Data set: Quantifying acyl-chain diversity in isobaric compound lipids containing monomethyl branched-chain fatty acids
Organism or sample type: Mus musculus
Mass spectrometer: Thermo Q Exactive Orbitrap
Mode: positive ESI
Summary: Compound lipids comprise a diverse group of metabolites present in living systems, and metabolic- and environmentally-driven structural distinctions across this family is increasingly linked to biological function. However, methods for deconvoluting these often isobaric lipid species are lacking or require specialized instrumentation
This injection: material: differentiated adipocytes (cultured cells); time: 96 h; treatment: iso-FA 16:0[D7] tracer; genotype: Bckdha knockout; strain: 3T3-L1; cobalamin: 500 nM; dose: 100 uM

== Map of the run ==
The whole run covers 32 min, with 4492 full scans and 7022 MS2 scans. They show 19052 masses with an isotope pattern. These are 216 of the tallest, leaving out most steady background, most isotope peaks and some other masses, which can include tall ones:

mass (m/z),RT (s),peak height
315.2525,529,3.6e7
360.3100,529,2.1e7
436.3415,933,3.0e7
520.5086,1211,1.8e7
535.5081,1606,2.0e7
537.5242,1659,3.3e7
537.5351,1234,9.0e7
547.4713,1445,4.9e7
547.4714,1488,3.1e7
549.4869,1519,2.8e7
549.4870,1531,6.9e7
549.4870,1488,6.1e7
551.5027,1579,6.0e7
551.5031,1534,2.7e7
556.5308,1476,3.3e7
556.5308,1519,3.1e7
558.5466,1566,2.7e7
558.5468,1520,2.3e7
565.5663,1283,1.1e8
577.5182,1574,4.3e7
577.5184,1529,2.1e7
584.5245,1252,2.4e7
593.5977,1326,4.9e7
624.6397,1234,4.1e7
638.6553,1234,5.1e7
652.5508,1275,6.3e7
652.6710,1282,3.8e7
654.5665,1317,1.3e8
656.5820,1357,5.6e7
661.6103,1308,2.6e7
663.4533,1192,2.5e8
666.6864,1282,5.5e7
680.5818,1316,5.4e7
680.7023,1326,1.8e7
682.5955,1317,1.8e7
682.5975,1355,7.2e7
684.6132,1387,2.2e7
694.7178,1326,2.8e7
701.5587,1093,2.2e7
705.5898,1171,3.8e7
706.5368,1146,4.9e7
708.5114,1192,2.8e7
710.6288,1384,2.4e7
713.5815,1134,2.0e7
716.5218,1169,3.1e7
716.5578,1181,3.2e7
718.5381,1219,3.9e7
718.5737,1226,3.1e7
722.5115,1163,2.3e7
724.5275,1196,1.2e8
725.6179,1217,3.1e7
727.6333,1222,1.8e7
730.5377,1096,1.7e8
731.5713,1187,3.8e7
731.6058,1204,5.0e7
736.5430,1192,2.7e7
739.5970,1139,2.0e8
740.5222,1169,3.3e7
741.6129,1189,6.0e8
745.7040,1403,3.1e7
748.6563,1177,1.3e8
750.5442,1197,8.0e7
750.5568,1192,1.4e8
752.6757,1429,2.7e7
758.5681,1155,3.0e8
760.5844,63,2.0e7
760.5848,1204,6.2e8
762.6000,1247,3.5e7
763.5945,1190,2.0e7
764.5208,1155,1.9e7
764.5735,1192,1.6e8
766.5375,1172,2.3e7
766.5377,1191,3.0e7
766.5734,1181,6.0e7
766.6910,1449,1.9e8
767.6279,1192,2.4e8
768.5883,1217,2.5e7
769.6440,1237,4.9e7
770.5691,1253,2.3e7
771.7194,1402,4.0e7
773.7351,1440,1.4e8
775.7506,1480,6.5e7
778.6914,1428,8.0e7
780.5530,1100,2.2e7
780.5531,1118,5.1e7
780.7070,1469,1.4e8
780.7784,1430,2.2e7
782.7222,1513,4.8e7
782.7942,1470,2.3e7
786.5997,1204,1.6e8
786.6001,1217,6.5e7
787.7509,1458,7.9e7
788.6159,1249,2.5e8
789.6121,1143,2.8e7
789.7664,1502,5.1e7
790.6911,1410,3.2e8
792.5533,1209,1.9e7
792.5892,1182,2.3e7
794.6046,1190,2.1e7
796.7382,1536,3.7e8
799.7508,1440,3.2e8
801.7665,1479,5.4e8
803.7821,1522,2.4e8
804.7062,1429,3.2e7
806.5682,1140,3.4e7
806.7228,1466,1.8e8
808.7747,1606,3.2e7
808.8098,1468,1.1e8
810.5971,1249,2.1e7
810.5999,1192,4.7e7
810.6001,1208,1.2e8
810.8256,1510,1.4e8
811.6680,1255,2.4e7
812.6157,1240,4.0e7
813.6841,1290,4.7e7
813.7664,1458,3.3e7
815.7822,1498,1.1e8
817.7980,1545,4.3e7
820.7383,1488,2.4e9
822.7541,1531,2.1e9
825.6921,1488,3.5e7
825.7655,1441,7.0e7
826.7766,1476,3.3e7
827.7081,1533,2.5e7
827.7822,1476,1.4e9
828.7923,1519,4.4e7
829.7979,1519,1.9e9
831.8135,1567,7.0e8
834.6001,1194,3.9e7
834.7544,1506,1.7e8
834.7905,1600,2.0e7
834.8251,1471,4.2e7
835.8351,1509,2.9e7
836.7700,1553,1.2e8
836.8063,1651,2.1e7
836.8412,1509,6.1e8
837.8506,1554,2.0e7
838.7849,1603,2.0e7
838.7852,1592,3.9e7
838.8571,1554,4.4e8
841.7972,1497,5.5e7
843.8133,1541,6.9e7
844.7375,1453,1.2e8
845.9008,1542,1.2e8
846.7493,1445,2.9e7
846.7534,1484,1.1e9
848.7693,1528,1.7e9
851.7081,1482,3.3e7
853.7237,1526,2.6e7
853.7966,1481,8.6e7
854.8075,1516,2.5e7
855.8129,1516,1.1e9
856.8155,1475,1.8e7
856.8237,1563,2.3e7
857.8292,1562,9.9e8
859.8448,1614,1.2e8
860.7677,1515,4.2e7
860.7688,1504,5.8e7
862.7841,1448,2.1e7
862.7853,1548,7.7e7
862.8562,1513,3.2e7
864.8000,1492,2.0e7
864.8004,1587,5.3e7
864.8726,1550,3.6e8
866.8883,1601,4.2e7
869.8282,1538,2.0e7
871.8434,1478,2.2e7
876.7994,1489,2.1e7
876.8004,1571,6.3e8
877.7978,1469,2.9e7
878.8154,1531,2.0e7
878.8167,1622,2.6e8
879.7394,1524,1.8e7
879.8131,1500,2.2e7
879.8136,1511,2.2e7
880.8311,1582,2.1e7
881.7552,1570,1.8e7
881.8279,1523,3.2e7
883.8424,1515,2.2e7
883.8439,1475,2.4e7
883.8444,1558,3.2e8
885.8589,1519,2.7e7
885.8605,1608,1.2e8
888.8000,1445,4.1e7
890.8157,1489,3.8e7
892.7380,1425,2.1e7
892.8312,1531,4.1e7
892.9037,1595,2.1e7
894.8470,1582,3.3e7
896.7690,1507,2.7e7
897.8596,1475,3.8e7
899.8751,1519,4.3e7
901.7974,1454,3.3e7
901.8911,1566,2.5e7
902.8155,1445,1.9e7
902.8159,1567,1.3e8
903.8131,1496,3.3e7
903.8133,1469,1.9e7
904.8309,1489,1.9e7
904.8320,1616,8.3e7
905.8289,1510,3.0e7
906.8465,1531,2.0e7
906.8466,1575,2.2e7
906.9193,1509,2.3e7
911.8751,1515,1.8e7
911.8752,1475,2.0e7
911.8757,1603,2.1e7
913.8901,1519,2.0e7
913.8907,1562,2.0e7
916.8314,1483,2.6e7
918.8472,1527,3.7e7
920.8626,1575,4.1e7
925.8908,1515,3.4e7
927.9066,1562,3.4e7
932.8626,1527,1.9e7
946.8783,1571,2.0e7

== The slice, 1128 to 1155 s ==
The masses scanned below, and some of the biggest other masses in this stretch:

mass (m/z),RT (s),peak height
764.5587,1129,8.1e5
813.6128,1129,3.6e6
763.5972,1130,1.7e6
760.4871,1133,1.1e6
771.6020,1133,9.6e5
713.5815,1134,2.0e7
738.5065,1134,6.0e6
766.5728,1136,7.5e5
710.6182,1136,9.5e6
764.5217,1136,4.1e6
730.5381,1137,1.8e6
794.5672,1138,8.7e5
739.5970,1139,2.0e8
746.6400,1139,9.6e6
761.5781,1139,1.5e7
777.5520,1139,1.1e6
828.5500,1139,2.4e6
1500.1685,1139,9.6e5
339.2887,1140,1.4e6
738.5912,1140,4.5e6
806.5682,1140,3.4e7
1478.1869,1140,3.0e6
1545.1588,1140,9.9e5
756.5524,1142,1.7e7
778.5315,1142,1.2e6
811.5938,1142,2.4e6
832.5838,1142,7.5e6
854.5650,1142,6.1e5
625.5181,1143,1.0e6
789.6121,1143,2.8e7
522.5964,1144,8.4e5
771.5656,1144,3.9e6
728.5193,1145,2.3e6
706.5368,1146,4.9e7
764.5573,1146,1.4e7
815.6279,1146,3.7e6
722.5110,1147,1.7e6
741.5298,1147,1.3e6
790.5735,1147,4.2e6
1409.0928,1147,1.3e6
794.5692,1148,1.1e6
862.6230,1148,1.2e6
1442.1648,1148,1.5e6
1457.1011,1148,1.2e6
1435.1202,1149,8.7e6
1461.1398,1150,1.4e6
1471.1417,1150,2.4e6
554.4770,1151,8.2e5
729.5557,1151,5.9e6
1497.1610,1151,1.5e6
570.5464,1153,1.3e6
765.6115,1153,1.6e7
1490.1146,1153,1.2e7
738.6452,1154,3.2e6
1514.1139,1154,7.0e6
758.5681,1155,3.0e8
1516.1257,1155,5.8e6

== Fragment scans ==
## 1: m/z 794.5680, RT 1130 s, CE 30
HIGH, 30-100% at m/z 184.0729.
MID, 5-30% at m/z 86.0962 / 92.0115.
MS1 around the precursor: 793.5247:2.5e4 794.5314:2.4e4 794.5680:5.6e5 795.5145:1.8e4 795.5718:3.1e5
Composition C45H81NO8P+; not identified further. Confidence 1.00. Class: Glycerophospholipids.
Peak formulas, by exact mass:
  184.0729 = C5H15NO4P+
  86.0962 = C5H12N+

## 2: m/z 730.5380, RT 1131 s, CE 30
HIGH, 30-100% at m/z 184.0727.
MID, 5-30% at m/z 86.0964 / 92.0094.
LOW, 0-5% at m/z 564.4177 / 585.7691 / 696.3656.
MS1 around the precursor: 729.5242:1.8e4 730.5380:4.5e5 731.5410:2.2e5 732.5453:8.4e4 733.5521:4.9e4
Level 3: PC 32:2 | C40H76NO8P | [M+H]+.
Peak formulas, by exact mass:
  184.0727 = C5H15NO4P+
  86.0964 = C5H12N+

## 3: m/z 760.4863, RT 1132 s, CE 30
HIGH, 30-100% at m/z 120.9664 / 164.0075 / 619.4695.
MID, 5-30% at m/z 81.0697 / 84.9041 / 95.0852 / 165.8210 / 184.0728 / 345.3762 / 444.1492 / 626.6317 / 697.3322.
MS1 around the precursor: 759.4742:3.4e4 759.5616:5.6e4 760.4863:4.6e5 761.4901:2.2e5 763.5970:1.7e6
Composition C41H72NNaO8P+; not identified further. Confidence 0.96. Class: Glycerophospholipids.
Peak formulas, by exact mass:
  164.0075 = C2H8NNaO4P+
  95.0852 = C7H11+
  81.0697 = C6H9+

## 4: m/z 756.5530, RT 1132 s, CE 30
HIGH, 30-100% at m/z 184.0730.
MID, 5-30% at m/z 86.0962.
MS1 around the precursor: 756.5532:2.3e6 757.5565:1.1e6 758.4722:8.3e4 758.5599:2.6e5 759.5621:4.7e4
Fragments are those of a phosphatidylcholine. Mass fits PC 34:3, C42H78NO8P, as [M+H]+. Only the total of carbons and double bonds is known.
Peak formulas, by exact mass:
  184.0730 = C5H15NO4P+
  86.0962 = C5H12N+

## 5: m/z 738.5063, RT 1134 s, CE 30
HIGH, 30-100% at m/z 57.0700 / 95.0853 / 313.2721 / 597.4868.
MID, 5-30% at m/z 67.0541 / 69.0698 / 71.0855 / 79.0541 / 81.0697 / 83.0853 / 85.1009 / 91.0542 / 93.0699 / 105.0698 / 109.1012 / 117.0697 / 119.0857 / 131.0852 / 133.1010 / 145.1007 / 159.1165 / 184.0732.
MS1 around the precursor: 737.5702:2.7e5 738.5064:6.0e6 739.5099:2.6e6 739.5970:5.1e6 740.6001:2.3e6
Composition C41H73NO8P+; not identified further. Confidence 1.00.
Peak formulas, by exact mass:
  597.4868 = C39H65O4+
  313.2721 = C19H37O3+
  184.0732 = C5H15NO4P+
  159.1165 = C12H15+
  145.1007 = C11H13+
  133.1010 = C10H13+
  131.0852 = C10H11+
  119.0857 = C9H11+
  117.0697 = C9H9+
  109.1012 = C8H13+
  105.0698 = C8H9+
  95.0853 = C7H11+
  93.0699 = C7H9+
  91.0542 = C7H7+
  85.1009 = C6H13+
  83.0853 = C6H11+
  81.0697 = C6H9+
  79.0541 = C6H7+
  71.0855 = C5H11+
  69.0698 = C5H9+
  67.0541 = C5H7+
  57.0700 = C4H9+

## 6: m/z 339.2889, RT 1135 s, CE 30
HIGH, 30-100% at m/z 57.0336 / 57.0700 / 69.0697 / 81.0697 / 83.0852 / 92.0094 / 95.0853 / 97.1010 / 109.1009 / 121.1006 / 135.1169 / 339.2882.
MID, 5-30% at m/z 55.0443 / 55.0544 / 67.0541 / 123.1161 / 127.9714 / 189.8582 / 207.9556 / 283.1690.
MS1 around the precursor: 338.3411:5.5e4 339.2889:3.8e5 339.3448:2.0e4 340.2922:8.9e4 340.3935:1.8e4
Composition C21H39O3+; not identified further. Confidence 1.00. Class: Glycerolipids.
Peak formulas, by exact mass:
  339.2882 = C21H39O3+ precursor
  135.1169 = C10H15+
  123.1161 = C9H15+
  121.1006 = C9H13+
  109.1009 = C8H13+
  97.1010 = C7H13+
  95.0853 = C7H11+
  83.0852 = C6H11+
  81.0697 = C6H9+
  69.0697 = C5H9+
  67.0541 = C5H7+
  57.0700 = C4H9+
  57.0336 = C3H5O+
  55.0544 = C4H7+

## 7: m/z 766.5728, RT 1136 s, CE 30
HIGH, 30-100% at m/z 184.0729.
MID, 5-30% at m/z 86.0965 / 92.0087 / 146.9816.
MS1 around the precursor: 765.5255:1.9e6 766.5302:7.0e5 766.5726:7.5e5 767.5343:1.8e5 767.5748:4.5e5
Composition C44H81NO7P+; not identified further. Confidence 0.99. Class: Glycerophospholipids.
Peak formulas, by exact mass:
  184.0729 = C5H15NO4P+
  86.0965 = C5H12N+

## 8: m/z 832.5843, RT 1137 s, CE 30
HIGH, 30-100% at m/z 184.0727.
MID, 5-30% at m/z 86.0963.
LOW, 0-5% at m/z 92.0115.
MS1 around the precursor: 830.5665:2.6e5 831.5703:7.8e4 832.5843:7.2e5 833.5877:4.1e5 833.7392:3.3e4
Lipid: PC 40:7 (C48H82NO8P, [M+H]+). Sum composition; the individual chains are not resolved.
Peak formulas, by exact mass:
  184.0727 = C5H15NO4P+
  86.0963 = C5H12N+

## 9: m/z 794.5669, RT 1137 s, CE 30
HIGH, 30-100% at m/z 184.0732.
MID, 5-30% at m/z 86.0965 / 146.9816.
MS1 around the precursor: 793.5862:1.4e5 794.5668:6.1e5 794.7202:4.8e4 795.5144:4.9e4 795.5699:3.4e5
Ion C45H81NO8P+, likely [M+H]+ of C45H80NO8P; structure open. Confidence 0.99. Class: Glycerophospholipids.
Peak formulas, by exact mass:
  184.0732 = C5H15NO4P+
  86.0965 = C5H12N+

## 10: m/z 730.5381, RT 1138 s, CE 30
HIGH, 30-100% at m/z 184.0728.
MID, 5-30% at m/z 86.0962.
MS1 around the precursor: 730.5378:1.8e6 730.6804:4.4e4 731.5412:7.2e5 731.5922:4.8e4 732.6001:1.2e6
Lipid: PC 32:2 (C40H76NO8P, [M+H]+).
Peak formulas, by exact mass:
  184.0728 = C5H15NO4P+
  86.0962 = C5H12N+

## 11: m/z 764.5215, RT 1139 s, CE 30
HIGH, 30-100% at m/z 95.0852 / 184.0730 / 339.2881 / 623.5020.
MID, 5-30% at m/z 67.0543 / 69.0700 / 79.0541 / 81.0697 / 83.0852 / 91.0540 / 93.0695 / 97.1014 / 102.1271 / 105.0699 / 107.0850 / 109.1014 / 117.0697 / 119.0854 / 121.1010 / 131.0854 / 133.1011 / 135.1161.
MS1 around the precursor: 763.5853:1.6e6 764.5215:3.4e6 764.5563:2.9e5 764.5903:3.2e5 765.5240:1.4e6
Composition C43H75NO8P+; not identified further. Confidence 1.00.
Peak formulas, by exact mass:
  623.5020 = C41H67O4+
  339.2881 = C21H39O3+
  184.0730 = C5H15NO4P+
  135.1161 = C10H15+
  133.1011 = C10H13+
  131.0854 = C10H11+
  121.1010 = C9H13+
  119.0854 = C9H11+
  117.0697 = C9H9+
  109.1014 = C8H13+
  107.0850 = C8H11+
  105.0699 = C8H9+
  102.1271 = C6H16N+
  97.1014 = C7H13+
  95.0852 = C7H11+
  93.0695 = C7H9+
  91.0540 = C7H7+
  83.0852 = C6H11+
  81.0697 = C6H9+
  79.0541 = C6H7+
  69.0700 = C5H9+
  67.0543 = C5H7+

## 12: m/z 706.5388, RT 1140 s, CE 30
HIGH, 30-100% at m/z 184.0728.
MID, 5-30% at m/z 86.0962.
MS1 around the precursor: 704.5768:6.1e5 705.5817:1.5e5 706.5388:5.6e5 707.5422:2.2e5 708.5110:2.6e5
Level 3: PC 30:0 | C38H76NO8P | [M+H]+. Only the total of carbons and double bonds is known.
Peak formulas, by exact mass:
  184.0728 = C5H15NO4P+
  86.0962 = C5H12N+

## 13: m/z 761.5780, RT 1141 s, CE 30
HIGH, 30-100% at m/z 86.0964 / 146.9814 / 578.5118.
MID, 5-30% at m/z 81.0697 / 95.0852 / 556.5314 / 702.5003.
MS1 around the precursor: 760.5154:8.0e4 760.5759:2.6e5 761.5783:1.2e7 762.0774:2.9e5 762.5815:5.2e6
Fragments with one fitting formula: 95.0852 C7H11+, 86.0964 C5H12N+, 81.0697 C6H9+. Commonly read as 86.0964 (leucine or isoleucine immonium), though other structures fit.

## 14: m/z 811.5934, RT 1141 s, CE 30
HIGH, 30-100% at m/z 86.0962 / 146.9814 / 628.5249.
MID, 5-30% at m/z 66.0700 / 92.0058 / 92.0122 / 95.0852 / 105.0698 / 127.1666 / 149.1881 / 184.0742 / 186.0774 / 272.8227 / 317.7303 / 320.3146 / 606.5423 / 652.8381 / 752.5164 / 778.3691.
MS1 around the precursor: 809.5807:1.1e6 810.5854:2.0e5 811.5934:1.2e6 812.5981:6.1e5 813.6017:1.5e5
Ion formula probably C45H84N2O8P+. This ion alone may not settle the call.

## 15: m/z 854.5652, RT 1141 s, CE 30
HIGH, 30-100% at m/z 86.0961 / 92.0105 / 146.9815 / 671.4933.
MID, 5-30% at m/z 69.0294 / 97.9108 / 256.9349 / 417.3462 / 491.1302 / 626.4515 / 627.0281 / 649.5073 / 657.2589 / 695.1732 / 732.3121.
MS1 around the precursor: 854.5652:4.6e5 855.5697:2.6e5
Appears at about the same time as scan 8, and the two masses fit one molecule, C48H82NO8P, as [M+H]+ there and [M+Na]+ here. Lipid PC 40:7 (C48H82NO8P, [M+Na]+); chains and positions are not fixed. This ion alone may not settle the call. Confidence 0.92.
Peak formulas, by exact mass:
  146.9815 = C2H5NaO4P+
  92.0105 = C3H3NNaO+
  86.0961 = C5H12N+

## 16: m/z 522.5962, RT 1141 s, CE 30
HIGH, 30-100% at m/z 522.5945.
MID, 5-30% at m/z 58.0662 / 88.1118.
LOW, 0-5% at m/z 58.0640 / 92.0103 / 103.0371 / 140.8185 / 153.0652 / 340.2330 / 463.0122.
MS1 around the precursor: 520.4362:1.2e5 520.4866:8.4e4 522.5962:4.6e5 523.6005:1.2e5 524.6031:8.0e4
Ion formula probably C36H76N+.

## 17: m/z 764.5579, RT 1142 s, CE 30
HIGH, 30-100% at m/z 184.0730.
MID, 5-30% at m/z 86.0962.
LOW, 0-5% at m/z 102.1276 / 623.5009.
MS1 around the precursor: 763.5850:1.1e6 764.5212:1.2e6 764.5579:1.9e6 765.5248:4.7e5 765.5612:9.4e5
[M+H]+ of PC O-36:6, C44H78NO7P (rule-based lipid annotation).
Peak formulas, by exact mass:
  184.0730 = C5H15NO4P+
  102.1276 = C6H16N+
  86.0962 = C5H12N+

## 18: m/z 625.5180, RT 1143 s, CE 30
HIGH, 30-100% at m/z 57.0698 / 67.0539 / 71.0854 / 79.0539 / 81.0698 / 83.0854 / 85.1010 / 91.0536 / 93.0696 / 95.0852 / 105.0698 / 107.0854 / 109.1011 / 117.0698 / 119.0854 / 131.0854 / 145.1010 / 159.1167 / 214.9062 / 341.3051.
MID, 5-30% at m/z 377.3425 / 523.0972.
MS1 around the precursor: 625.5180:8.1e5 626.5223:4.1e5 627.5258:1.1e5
Ion formula probably C41H69O4+. This scan alone may not settle the call. Confidence 0.73.
Peak formulas, by exact mass:
  341.3051 = C21H41O3+
  159.1167 = C12H15+
  145.1010 = C11H13+
  131.0854 = C10H11+
  119.0854 = C9H11+
  117.0698 = C9H9+
  109.1011 = C8H13+
  107.0854 = C8H11+
  105.0698 = C8H9+
  95.0852 = C7H11+
  93.0696 = C7H9+
  91.0536 = C7H7+
  85.1010 = C6H13+
  83.0854 = C6H11+
  81.0698 = C6H9+
  79.0539 = C6H7+
  71.0854 = C5H11+
  67.0539 = C5H7+
  57.0698 = C4H9+

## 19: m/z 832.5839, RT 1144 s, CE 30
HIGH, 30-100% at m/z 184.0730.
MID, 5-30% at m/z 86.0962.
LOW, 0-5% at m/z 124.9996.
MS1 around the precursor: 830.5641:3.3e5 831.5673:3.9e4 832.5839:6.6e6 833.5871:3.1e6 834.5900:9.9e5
[M+H]+ of PC 40:7, C48H82NO8P (rule-based lipid annotation).
Peak formulas, by exact mass:
  184.0730 = C5H15NO4P+
  124.9996 = C2H6O4P+
  86.0962 = C5H12N+

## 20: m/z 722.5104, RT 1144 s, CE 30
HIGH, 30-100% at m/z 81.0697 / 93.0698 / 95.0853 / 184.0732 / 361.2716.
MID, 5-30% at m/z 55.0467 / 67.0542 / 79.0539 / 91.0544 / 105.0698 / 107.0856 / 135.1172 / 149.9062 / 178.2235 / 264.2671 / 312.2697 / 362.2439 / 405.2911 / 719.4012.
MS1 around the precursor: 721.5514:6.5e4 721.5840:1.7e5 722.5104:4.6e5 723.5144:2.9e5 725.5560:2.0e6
Ion formula probably C41H73NO7P+. Confidence 0.75.
Peak formulas, by exact mass:
  362.2439 = C18H37NO4P+
  361.2716 = C23H37O3+
  264.2671 = C18H34N+
  184.0732 = C5H15NO4P+
  135.1172 = C10H15+
  107.0856 = C8H11+
  105.0698 = C8H9+
  95.0853 = C7H11+
  93.0698 = C7H9+
  91.0544 = C7H7+
  81.0697 = C6H9+
  79.0539 = C6H7+
  67.0542 = C5H7+

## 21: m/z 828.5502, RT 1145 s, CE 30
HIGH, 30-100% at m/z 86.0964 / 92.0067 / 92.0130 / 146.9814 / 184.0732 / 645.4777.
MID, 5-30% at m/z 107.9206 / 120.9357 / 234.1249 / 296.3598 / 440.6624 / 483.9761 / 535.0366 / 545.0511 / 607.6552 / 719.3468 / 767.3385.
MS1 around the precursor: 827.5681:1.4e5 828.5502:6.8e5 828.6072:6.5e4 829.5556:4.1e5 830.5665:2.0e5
Ion C46H80NNaO8P+, likely [M+Na]+ of C46H80NO8P; structure open. Confidence 0.79. Class: Glycerophospholipids. This scan alone may not settle the call.
Peak formulas, by exact mass:
  146.9814 = C2H5NaO4P+
  86.0964 = C5H12N+

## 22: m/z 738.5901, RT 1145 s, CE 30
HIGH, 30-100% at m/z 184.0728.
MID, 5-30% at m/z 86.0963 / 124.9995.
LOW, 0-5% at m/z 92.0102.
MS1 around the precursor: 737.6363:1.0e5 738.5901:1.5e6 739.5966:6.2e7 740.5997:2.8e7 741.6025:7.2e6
Fragments with one fitting formula: 86.0963 C5H12N+.

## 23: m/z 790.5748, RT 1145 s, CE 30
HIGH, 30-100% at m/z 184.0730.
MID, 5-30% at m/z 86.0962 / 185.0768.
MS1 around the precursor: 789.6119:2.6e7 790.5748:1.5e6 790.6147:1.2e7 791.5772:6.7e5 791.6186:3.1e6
Lipid PC O-38:7 (C46H80NO7P, [M+H]+); chains and positions are not fixed. Confidence 0.92.
Peak formulas, by exact mass:
  184.0730 = C5H15NO4P+
  86.0962 = C5H12N+

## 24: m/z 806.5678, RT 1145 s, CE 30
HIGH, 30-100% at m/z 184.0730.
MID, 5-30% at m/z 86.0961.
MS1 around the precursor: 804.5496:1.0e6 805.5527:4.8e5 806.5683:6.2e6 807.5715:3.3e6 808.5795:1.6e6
Elutes with scan 21, and the two masses fit one molecule, C46H80NO8P, as [M+Na]+ there and [M+H]+ here. PC 38:6, C46H80NO8P, [M+H]+; phosphatidylcholine by its class-specific fragments. Sum composition; the individual chains are not resolved.
Peak formulas, by exact mass:
  184.0730 = C5H15NO4P+
  86.0961 = C5H12N+

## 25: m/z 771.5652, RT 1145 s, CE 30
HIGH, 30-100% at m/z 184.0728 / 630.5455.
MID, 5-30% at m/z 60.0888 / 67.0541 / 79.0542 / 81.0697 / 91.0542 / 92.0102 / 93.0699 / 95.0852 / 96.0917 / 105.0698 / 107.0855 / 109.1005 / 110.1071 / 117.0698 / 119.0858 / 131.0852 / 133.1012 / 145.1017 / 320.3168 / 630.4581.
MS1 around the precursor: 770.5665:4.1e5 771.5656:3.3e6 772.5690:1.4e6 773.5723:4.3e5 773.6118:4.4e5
Neutral losses: C2H8NO4P to 630.5455. Fragments with one fitting formula: 133.1012 C10H13+, 131.0852 C10H11+, 117.0698 C9H9+, 109.1005 C8H13+, 107.0855 C8H11+, 105.0698 C8H9+, 95.0852 C7H11+, 93.0699 C7H9+, 91.0542 C7H7+, 81.0697 C6H9+, 79.0542 C6H7+, 67.0541 C5H7+. Commonly read as 91.0542 (benzyl or tropylium), though other structures fit.

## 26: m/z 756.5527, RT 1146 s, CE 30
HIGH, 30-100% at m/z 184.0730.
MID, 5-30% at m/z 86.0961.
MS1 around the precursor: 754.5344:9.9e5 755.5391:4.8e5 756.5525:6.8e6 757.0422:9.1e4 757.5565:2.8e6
phosphatidylcholine; PC 34:3; C42H78NO8P; [M+H]+. Only the total of carbons and double bonds is known.
Peak formulas, by exact mass:
  184.0730 = C5H15NO4P+
  86.0961 = C5H12N+

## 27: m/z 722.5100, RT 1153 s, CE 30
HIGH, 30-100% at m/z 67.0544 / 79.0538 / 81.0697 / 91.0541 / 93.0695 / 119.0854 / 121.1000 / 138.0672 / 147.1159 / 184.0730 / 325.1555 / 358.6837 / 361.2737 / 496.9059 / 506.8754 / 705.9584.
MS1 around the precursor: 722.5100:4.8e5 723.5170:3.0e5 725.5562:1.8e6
Composition C41H73NO7P+; not identified further. Confidence 0.95. Class: Glycerophospholipids. This scan alone may not settle the call.
Peak formulas, by exact mass:
  361.2737 = C23H37O3+
  325.1555 = C17H26O4P+
  184.0730 = C5H15NO4P+
  147.1159 = C11H15+
  121.1000 = C9H13+
  119.0854 = C9H11+
  93.0695 = C7H9+
  91.0541 = C7H7+
  81.0697 = C6H9+
  79.0538 = C6H7+
  67.0544 = C5H7+

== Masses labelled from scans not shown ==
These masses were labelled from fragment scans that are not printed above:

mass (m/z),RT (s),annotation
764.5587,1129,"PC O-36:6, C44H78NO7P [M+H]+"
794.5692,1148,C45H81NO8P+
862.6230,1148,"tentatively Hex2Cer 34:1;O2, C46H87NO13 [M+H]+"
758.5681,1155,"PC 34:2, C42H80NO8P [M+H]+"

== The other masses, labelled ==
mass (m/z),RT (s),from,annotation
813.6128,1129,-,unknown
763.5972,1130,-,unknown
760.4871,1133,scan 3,C41H72NNaO8P+
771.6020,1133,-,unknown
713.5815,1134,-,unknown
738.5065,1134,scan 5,C41H73NO8P+
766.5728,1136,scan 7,C44H81NO7P+
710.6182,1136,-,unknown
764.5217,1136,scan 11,C43H75NO8P+
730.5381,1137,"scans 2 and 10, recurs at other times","PC 32:2, C40H76NO8P [M+H]+ (perhaps background, or a peak's tail)"
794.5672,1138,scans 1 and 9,probably C45H80NO8P [M+H]+
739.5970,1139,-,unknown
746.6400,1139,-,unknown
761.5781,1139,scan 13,unknown
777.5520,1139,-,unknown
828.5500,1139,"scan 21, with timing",probably [M+Na]+ of the molecule that gives 806.5682 (PC 38:6)
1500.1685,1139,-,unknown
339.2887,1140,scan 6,C21H39O3+
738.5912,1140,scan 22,unknown
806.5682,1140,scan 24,"PC 38:6, C46H80NO8P [M+H]+"
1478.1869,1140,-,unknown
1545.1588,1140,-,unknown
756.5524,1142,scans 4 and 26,"PC 34:3, C42H78NO8P [M+H]+"
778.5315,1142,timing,probably [M+Na]+ of the molecule that gives 756.5524 (PC 34:3)
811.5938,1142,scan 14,tentatively C45H84N2O8P+
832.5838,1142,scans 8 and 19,"PC 40:7, C48H82NO8P [M+H]+"
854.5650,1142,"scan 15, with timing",probably [M+Na]+ of the molecule that gives 832.5838 (PC 40:7)
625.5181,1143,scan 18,tentatively C41H69O4+
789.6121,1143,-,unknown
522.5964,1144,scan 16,tentatively C36H76N+
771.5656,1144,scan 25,unknown
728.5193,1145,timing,probably [M+Na]+ of the molecule that gives 706.5368 (PC 30:0)
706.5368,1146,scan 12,"PC 30:0, C38H76NO8P [M+H]+"
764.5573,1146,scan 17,"PC O-36:6, C44H78NO7P [M+H]+"
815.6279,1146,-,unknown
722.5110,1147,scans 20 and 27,tentatively C41H73NO7P+
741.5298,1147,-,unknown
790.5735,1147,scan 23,"PC O-38:7, C46H80NO7P [M+H]+"
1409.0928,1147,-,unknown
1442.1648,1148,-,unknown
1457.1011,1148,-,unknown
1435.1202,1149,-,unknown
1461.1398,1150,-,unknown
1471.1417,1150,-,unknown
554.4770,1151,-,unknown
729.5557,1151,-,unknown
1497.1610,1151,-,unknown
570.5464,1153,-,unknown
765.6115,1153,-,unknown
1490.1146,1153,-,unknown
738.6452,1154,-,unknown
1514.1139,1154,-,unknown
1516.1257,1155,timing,probably [2M+H]+ of the molecule that gives 758.5681 (PC 34:2)

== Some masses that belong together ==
- At 1140 s, 2 masses probably come from one molecule, PC 38:6 (C46H80NO8P): 806.5682 [M+H]+ and 828.5500 [M+Na]+.
- At 1142 s, 2 masses probably come from one molecule, PC 34:3 (C42H78NO8P): 756.5524 [M+H]+ and 778.5315 [M+Na]+.
- At 1142 s, 2 masses probably come from one molecule, PC 40:7 (C48H82NO8P): 832.5838 [M+H]+ and 854.5650 [M+Na]+.
- At 1146 s, 2 masses probably come from one molecule, PC 30:0 (C38H76NO8P): 706.5368 [M+H]+ and 728.5193 [M+Na]+.
- At 1155 s, 2 masses probably come from one molecule, PC 34:2 (C42H80NO8P): 758.5681 [M+H]+ and 1516.1257 [2M+H]+.